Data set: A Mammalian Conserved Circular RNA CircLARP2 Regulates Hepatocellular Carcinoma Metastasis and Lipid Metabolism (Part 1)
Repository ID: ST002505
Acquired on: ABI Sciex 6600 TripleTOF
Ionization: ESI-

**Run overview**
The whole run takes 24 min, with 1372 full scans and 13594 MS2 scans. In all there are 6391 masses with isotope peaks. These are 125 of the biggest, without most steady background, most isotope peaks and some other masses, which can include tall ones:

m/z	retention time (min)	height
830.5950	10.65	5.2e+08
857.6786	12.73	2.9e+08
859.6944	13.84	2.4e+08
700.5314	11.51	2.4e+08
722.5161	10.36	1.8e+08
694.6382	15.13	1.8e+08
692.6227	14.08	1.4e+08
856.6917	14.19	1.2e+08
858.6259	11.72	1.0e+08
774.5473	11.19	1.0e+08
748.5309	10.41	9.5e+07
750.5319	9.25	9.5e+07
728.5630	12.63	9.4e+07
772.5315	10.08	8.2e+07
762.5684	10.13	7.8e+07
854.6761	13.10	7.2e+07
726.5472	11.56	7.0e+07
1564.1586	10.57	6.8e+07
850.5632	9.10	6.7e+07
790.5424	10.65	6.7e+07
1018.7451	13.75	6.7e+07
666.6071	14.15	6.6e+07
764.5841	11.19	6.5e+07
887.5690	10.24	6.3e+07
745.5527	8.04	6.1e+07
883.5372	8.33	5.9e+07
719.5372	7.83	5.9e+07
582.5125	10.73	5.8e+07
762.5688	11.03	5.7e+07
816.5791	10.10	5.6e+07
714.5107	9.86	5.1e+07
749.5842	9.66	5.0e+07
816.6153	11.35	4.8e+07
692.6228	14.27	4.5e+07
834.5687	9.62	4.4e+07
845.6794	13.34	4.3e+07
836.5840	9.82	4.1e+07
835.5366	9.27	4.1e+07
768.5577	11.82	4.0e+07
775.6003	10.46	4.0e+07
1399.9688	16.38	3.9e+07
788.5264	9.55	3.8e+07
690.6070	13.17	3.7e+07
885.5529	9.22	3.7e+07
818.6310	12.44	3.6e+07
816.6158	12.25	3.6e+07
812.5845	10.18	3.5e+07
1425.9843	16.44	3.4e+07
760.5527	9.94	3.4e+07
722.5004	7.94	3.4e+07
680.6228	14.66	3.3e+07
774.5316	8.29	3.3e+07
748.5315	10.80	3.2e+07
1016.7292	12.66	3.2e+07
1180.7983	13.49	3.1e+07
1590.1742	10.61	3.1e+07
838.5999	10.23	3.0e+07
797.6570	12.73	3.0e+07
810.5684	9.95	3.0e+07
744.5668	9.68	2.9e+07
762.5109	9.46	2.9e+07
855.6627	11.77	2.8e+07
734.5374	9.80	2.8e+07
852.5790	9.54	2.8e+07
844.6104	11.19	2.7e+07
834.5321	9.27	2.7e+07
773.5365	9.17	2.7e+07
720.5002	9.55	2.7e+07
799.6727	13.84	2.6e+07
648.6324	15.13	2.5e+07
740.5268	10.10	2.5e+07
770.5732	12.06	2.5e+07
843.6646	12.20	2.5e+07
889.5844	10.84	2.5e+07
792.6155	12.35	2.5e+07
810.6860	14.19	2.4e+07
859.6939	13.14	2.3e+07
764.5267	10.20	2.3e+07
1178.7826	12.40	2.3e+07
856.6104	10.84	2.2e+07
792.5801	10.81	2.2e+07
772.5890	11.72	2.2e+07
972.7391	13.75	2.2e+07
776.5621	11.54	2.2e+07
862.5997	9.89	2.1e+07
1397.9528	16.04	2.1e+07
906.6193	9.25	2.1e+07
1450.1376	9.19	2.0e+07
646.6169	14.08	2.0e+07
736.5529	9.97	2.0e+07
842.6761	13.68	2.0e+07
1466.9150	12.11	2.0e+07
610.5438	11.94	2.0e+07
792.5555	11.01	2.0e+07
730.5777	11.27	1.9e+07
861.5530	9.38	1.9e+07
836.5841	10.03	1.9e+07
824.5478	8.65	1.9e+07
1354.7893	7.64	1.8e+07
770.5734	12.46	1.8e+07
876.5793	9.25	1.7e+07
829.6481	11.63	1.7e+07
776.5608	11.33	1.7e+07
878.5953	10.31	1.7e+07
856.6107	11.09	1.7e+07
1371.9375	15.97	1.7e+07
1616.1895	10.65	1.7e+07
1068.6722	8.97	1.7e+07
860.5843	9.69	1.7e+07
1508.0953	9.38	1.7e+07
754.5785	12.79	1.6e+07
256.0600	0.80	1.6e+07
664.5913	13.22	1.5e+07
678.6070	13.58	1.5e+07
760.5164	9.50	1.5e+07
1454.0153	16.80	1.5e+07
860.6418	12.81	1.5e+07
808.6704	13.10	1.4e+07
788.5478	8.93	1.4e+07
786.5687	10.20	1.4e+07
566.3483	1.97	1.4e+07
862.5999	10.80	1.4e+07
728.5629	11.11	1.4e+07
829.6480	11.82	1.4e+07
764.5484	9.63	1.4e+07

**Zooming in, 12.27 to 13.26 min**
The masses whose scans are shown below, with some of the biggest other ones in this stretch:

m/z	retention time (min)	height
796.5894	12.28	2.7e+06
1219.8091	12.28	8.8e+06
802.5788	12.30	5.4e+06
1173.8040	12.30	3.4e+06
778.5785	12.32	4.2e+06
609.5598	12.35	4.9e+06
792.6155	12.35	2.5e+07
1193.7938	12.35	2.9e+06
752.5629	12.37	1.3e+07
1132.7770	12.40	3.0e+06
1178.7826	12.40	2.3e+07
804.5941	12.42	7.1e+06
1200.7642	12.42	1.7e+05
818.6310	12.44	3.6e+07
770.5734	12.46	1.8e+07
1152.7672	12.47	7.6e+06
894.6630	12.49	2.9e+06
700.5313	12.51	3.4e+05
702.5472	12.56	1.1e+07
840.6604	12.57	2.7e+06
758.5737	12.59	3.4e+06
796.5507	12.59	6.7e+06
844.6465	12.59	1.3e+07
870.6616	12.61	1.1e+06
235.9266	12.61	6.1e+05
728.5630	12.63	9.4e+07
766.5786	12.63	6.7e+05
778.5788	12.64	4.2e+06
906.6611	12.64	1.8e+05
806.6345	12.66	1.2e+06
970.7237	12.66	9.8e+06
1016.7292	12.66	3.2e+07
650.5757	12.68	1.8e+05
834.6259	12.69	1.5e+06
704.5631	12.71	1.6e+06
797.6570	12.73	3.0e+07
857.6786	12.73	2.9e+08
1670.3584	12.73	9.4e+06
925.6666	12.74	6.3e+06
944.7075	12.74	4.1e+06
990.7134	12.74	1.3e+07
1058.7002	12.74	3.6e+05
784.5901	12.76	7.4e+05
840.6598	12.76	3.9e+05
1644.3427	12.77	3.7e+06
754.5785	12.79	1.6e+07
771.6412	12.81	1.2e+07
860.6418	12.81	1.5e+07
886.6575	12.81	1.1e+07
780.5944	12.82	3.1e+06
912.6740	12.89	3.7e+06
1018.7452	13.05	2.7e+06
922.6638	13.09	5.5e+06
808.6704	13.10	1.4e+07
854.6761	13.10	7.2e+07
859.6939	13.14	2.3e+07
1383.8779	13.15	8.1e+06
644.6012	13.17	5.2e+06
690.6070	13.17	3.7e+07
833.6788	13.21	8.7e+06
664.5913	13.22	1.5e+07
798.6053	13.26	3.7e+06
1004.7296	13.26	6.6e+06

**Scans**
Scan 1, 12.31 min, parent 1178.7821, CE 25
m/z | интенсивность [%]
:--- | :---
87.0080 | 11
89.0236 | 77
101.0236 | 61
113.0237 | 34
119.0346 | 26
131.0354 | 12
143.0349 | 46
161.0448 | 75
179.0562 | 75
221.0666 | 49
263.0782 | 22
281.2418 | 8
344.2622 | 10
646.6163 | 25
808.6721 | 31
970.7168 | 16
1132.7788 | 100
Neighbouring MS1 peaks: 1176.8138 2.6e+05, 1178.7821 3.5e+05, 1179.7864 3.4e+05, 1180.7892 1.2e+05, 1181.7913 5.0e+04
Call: The ion is C61H112NO20-. Class: Sphingolipids.

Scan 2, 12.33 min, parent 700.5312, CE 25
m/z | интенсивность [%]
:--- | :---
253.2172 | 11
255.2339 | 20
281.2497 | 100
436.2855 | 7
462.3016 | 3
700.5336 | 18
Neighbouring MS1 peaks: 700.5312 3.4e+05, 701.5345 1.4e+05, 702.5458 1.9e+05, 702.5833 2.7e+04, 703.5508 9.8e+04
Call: Ion C39H75NO7P-, likely [M-H]- of C39H76NO7P; structure open. Class: Glycerophospholipids.

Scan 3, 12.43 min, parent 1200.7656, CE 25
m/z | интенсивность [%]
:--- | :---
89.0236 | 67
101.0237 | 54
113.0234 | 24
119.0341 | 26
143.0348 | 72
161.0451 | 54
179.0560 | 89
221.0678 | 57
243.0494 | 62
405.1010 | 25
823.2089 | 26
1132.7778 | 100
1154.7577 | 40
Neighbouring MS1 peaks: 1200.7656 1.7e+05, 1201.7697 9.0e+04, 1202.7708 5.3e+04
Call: Comes out with scan 1, and together they fit one molecule, C60H111NO18, as [M+HCOO]- there and [M-H+HCOONa]- here. The ion is then C61H111NNaO20-.

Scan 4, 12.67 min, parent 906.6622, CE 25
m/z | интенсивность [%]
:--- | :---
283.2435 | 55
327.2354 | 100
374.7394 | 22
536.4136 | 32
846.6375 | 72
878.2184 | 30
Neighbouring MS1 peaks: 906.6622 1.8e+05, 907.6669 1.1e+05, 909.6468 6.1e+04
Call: Assigned product ions: 536.4136 C35H54NO3-, 283.2435 C21H31-. The ion is C52H93NO9P-.

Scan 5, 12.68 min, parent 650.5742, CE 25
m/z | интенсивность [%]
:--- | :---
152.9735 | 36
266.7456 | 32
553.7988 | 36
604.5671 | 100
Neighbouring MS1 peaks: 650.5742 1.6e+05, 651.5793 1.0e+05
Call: Reads as inorganic or metal-containing ion.

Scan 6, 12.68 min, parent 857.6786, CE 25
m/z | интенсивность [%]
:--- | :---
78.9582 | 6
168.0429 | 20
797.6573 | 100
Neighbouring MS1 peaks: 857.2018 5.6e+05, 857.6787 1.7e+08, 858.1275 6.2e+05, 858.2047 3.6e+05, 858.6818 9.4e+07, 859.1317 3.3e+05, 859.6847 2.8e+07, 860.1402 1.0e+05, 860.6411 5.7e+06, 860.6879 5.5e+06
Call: [M+HCOO]- of SM 42:2;O2, C47H93N2O6P.

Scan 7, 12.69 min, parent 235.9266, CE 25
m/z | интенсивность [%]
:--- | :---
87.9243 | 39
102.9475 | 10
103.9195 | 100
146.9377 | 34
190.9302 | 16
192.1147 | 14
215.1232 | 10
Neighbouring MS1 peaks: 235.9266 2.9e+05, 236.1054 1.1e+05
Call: Reads as inorganic or metal-containing ion.

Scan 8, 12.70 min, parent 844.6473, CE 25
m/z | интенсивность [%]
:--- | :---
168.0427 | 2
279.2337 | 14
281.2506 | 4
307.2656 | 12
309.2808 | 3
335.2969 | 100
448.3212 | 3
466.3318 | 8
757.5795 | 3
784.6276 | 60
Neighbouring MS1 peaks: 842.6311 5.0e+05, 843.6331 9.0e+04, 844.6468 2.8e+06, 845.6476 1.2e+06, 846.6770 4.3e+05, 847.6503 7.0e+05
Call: Fragments: 335.2969 C22H39O2-, 279.2337 C18H31O2-. Tentatively the lipid PC O-38:2 (C46H90NO7P, [M+HCOO]-).

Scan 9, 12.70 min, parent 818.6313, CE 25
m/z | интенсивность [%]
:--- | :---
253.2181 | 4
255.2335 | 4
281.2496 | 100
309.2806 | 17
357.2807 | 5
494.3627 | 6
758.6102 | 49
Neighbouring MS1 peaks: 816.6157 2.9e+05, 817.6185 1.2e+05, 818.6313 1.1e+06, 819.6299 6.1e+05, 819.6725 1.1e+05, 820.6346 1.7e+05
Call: Precursor loses C2H4O2 to 758.6102. Fragment formulas: 758.6102 C43H85NO7P-, 309.2806 C20H37O2-, 281.2496 C18H33O2-. Tentatively the lipid PC O-36:1 (C44H88NO7P, [M+HCOO]-).

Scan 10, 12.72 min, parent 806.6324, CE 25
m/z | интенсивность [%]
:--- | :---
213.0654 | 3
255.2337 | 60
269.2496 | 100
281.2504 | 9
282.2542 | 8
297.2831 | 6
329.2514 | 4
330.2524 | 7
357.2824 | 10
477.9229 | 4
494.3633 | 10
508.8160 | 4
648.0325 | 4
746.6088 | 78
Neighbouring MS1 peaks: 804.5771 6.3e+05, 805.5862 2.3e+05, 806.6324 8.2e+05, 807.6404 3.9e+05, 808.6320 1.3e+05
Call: Tentatively the lipid PC O-35:0 (C43H88NO7P, [M+HCOO]-).

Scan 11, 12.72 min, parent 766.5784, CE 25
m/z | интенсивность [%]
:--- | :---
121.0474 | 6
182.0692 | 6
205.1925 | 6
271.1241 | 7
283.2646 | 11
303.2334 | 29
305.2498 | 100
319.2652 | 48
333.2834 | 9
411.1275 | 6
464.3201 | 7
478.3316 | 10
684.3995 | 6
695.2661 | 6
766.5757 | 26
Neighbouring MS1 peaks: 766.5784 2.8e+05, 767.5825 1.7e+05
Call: Ion C44H81NO7P-, likely [M-H]- of C44H82NO7P; structure open. A better scan would help confirm this.

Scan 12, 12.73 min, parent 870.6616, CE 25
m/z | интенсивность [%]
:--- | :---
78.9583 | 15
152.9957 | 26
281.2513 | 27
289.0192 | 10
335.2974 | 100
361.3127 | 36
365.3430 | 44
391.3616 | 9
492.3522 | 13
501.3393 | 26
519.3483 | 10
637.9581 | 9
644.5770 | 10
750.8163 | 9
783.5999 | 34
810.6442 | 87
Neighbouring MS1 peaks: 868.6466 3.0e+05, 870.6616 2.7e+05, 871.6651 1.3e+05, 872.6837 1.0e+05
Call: Tentatively the lipid PC O-40:3 (C48H92NO7P, [M+HCOO]-). A better scan would help confirm this.

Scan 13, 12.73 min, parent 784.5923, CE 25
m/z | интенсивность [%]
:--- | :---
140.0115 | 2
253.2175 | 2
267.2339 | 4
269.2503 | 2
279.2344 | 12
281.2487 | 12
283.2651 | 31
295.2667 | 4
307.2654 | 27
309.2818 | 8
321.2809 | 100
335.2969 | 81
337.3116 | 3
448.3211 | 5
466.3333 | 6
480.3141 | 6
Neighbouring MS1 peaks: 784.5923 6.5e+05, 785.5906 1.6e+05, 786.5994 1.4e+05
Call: Assigned ions: 335.2969 C22H39O2-, 321.2809 C21H37O2-, 307.2654 C20H35O2-, 283.2651 C18H35O2-, 281.2487 C18H33O2-, 279.2344 C18H31O2-. Ion formula probably C44H83NO8P-.

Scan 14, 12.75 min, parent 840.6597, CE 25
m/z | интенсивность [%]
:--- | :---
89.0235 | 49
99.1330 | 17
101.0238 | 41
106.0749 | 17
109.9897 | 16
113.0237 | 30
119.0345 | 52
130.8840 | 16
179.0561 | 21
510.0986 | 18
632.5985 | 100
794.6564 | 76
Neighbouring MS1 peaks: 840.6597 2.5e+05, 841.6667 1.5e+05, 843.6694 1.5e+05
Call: Fragments: 794.6564 C47H88NO8-, 119.0345 C4H7O4-. The ion is C48H90NO10-.

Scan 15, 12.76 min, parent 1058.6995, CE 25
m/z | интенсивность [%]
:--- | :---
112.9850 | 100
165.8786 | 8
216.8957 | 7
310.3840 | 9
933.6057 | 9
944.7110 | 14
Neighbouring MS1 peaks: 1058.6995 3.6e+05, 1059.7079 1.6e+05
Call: Ion formula probably C54H101NNaO17-. Another ion of the same compound would help confirm this.

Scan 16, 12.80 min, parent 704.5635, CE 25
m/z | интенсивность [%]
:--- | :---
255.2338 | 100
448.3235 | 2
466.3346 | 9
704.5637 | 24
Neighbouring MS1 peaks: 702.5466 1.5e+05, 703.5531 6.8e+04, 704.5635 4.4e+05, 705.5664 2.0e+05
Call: Ion C39H79NO7P-, likely [M-H]- of C39H80NO7P; structure open. Class: Glycerophospholipids.

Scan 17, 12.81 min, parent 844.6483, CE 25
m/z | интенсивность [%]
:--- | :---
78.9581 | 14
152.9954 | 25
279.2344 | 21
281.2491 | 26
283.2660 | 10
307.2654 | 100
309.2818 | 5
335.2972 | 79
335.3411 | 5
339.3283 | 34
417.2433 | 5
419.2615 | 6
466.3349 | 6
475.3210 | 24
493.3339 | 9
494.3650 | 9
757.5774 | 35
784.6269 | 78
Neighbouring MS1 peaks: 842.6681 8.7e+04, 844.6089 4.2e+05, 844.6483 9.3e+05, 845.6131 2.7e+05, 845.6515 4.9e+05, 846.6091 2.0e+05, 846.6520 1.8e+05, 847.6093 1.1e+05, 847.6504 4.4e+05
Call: Precursor loses C2H4O2 to 784.6269. Tentatively the lipid PC O-38:2 (C46H90NO7P, [M+HCOO]-).

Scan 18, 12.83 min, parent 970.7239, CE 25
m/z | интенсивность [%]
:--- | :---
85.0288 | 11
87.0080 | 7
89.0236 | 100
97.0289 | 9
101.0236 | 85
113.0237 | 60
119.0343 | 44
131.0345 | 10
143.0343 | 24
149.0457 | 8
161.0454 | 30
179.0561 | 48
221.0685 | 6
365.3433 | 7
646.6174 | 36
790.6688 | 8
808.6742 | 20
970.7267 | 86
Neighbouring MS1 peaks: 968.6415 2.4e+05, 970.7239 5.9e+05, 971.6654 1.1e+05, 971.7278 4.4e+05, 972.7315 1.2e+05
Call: Precursor loses C12H20O10 to 646.6174. The ion is C54H100NO13-.

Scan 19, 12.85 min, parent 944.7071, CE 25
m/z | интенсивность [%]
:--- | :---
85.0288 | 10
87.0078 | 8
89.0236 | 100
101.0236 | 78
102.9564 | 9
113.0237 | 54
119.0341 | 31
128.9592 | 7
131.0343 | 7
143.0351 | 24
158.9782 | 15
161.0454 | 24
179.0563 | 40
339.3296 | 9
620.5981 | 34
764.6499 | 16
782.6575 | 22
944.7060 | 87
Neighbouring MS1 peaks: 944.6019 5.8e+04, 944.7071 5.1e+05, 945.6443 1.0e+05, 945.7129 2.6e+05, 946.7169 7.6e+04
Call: Precursor loses C12H20O10 to 620.5981. Peaks explained: 179.0563 C6H11O6-, 143.0351 C6H7O4-. The ion is C52H98NO13-.

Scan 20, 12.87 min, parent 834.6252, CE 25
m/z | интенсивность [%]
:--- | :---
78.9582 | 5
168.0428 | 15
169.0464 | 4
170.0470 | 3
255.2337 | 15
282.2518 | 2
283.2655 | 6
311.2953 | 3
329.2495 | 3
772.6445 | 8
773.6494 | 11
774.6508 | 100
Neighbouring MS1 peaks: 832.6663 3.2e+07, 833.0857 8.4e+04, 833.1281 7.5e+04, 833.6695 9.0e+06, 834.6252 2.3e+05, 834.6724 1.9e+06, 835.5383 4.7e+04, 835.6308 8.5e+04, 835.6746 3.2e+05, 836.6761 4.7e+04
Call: Ion formula probably C45H89NO10P-. The spectrum may be mixed.

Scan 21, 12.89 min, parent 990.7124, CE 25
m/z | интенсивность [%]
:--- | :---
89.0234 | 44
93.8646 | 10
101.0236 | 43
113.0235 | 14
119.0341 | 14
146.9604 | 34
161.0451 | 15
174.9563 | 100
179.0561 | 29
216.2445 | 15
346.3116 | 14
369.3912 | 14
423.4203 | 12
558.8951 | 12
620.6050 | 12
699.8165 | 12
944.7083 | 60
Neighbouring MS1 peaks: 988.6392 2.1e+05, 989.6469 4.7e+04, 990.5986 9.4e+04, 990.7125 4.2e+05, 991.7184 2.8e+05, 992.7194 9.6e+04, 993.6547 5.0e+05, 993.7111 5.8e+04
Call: Comes out with scan 19, and the two masses fit one molecule, C52H99NO13, as [M-H]- there and [M+HCOO]- here. The ion is then C53H100NO15-.

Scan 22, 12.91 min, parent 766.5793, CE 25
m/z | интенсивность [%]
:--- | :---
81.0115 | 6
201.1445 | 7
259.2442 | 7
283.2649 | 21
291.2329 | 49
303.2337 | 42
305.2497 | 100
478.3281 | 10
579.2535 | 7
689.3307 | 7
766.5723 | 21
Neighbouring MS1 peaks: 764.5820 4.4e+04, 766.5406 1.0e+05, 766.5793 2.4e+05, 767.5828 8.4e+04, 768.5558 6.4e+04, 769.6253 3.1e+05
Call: Ion formula probably C44H81NO7P-.

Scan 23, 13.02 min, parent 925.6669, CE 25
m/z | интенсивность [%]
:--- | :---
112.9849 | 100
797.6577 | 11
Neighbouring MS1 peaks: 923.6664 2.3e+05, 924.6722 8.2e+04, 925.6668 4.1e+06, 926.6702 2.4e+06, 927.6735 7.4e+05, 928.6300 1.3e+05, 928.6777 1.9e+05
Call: This mass peaks at the same time as that of scan 6, and together they fit one molecule, C47H93N2O6P, as [M+HCOO]- there and [M+HCOO+HCOONa]- here. The ion is then C49H95N2NaO10P-.

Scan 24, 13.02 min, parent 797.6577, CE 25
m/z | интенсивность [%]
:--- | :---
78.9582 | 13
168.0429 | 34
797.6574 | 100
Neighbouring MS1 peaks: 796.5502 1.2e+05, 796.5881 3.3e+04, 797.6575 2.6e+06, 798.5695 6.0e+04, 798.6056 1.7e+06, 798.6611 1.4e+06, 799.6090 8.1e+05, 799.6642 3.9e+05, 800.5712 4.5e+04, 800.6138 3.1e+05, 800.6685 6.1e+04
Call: This mass peaks at the same time as that of scan 6, which has this ion among its fragments, so it may be a piece broken off in the ion source. Without that clue: Probably SM 41:2;O2, C46H91N2O6P, as [M-H]-.

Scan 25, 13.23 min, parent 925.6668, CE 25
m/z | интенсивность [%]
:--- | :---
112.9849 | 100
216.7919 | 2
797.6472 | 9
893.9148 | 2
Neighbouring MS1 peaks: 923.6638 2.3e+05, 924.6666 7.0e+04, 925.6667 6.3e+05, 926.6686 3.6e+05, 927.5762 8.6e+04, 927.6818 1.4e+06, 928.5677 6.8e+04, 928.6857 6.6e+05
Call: This mass peaks at the same time as that of scan 6, and the two masses fit one molecule, C47H93N2O6P, as [M+HCOO]- there and [M+HCOO+HCOONa]- here. From this scan alone: Probably SM 42:2;O2, C47H93N2O6P, as [M+CF3COO]-. Another ion of the same compound would help confirm this.

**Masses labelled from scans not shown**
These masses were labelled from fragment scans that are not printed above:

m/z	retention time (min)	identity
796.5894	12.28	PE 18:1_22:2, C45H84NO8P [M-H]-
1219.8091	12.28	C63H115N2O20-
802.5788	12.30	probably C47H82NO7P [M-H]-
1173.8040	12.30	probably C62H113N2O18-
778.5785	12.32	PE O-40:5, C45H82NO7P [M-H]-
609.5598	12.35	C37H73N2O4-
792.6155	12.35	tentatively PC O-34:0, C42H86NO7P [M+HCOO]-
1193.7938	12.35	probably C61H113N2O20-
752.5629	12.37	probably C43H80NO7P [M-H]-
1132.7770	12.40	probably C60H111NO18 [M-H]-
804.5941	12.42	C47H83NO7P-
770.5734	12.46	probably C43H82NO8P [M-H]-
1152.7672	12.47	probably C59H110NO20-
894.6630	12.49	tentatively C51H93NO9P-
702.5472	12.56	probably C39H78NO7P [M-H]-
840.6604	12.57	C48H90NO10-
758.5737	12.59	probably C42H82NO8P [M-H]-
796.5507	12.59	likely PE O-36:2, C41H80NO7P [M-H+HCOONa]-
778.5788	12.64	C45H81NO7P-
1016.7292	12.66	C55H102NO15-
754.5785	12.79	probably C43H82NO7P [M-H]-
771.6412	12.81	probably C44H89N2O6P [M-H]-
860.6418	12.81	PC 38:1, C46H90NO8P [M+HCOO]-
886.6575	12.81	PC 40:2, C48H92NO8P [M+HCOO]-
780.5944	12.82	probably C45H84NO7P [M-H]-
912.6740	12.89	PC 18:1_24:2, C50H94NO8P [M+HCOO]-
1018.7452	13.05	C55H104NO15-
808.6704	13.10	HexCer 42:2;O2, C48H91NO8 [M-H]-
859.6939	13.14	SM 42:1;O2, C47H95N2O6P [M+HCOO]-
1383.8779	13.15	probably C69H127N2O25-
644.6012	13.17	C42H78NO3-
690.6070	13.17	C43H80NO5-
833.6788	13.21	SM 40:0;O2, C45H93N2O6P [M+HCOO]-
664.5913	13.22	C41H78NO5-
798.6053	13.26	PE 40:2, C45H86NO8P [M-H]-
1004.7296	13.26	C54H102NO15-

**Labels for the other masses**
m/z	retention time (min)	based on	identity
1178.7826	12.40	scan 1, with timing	probably [M+HCOO]- of the molecule that gives 1132.7770 (C60H111NO18)
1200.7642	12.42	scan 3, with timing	probably [M-H+HCOONa]- of the molecule that gives 1132.7770 (C60H111NO18)
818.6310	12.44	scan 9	tentatively PC O-36:1, C44H88NO7P [M+HCOO]-
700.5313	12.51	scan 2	probably C39H76NO7P [M-H]-
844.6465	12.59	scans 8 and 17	tentatively PC O-38:2, C46H90NO7P [M+HCOO]-
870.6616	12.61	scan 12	tentatively PC O-40:3, C48H92NO7P [M+HCOO]-
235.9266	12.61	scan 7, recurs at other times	probably an inorganic or metal-containing ion (perhaps background, or a peak's tail)
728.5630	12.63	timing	probably [M-H]- of the molecule that gives 796.5507 (likely PE O-36:2)
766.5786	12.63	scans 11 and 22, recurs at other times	probably C44H82NO7P [M-H]- (perhaps background, or a peak's tail)
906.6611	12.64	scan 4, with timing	probably C52H93NO9P-, though it may just be [M-H+CH3COONa]- of the molecule that gives 870.6616 (tentatively PC O-40:3)
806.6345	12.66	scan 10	tentatively PC O-35:0, C43H88NO7P [M+HCOO]-
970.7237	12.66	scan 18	probably C54H100NO13-
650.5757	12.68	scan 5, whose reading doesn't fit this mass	unknown
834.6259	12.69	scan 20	tentatively C45H89NO10P- (the spectrum may be mixed)
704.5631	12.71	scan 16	probably C39H80NO7P [M-H]-
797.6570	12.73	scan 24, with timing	likely SM 41:2;O2, C46H91N2O6P [M-H]-, though it may just be an in-source fragment of the molecule that gives 857.6786 (SM 42:2;O2)
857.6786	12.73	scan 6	SM 42:2;O2, C47H93N2O6P [M+HCOO]-
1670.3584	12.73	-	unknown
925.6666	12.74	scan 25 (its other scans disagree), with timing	likely SM 42:2;O2, C47H93N2O6P [M+CF3COO]-, though it may just be [M+HCOO+HCOONa]- of the molecule that gives 857.6786 (SM 42:2;O2)
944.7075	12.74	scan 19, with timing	probably [M-H]- of the molecule that gives 990.7134 (C52H99NO13)
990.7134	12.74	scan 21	probably C53H100NO15-, which with 944.7075 and 1058.7002 fits [M+HCOO]- of C52H99NO13
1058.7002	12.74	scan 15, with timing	probably [M+HCOO+HCOONa]- of the molecule that gives 990.7134 (C52H99NO13)
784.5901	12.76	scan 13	tentatively C44H83NO8P-
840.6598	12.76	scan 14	probably C48H90NO10-
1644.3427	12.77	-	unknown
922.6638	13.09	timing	probably [M+CF3COO]- of the molecule that gives 808.6704 (HexCer 42:2;O2)
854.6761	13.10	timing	probably [M+HCOO]- of the molecule that gives 808.6704 (HexCer 42:2;O2)

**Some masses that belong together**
- At 12.40 min, 3 masses probably come from one molecule, C60H111NO18: 1132.7770 [M-H]-, 1178.7826 [M+HCOO]- and 1200.7642 [M-H+HCOONa]-.
- At 12.59 min, 2 masses probably come from one molecule, likely PE O-36:2 (C41H80NO7P): 796.5507 [M-H+HCOONa]- and 728.5630 [M-H]-.
- At 12.74 min, 3 masses probably come from one molecule, C52H99NO13: 990.7134 [M+HCOO]-, 944.7075 [M-H]- and 1058.7002 [M+HCOO+HCOONa]-.
- At 13.10 min, 3 masses probably come from one molecule, HexCer 42:2;O2 (C48H91NO8): 808.6704 [M-H]-, 854.6761 [M+HCOO]- and 922.6638 [M+CF3COO]-.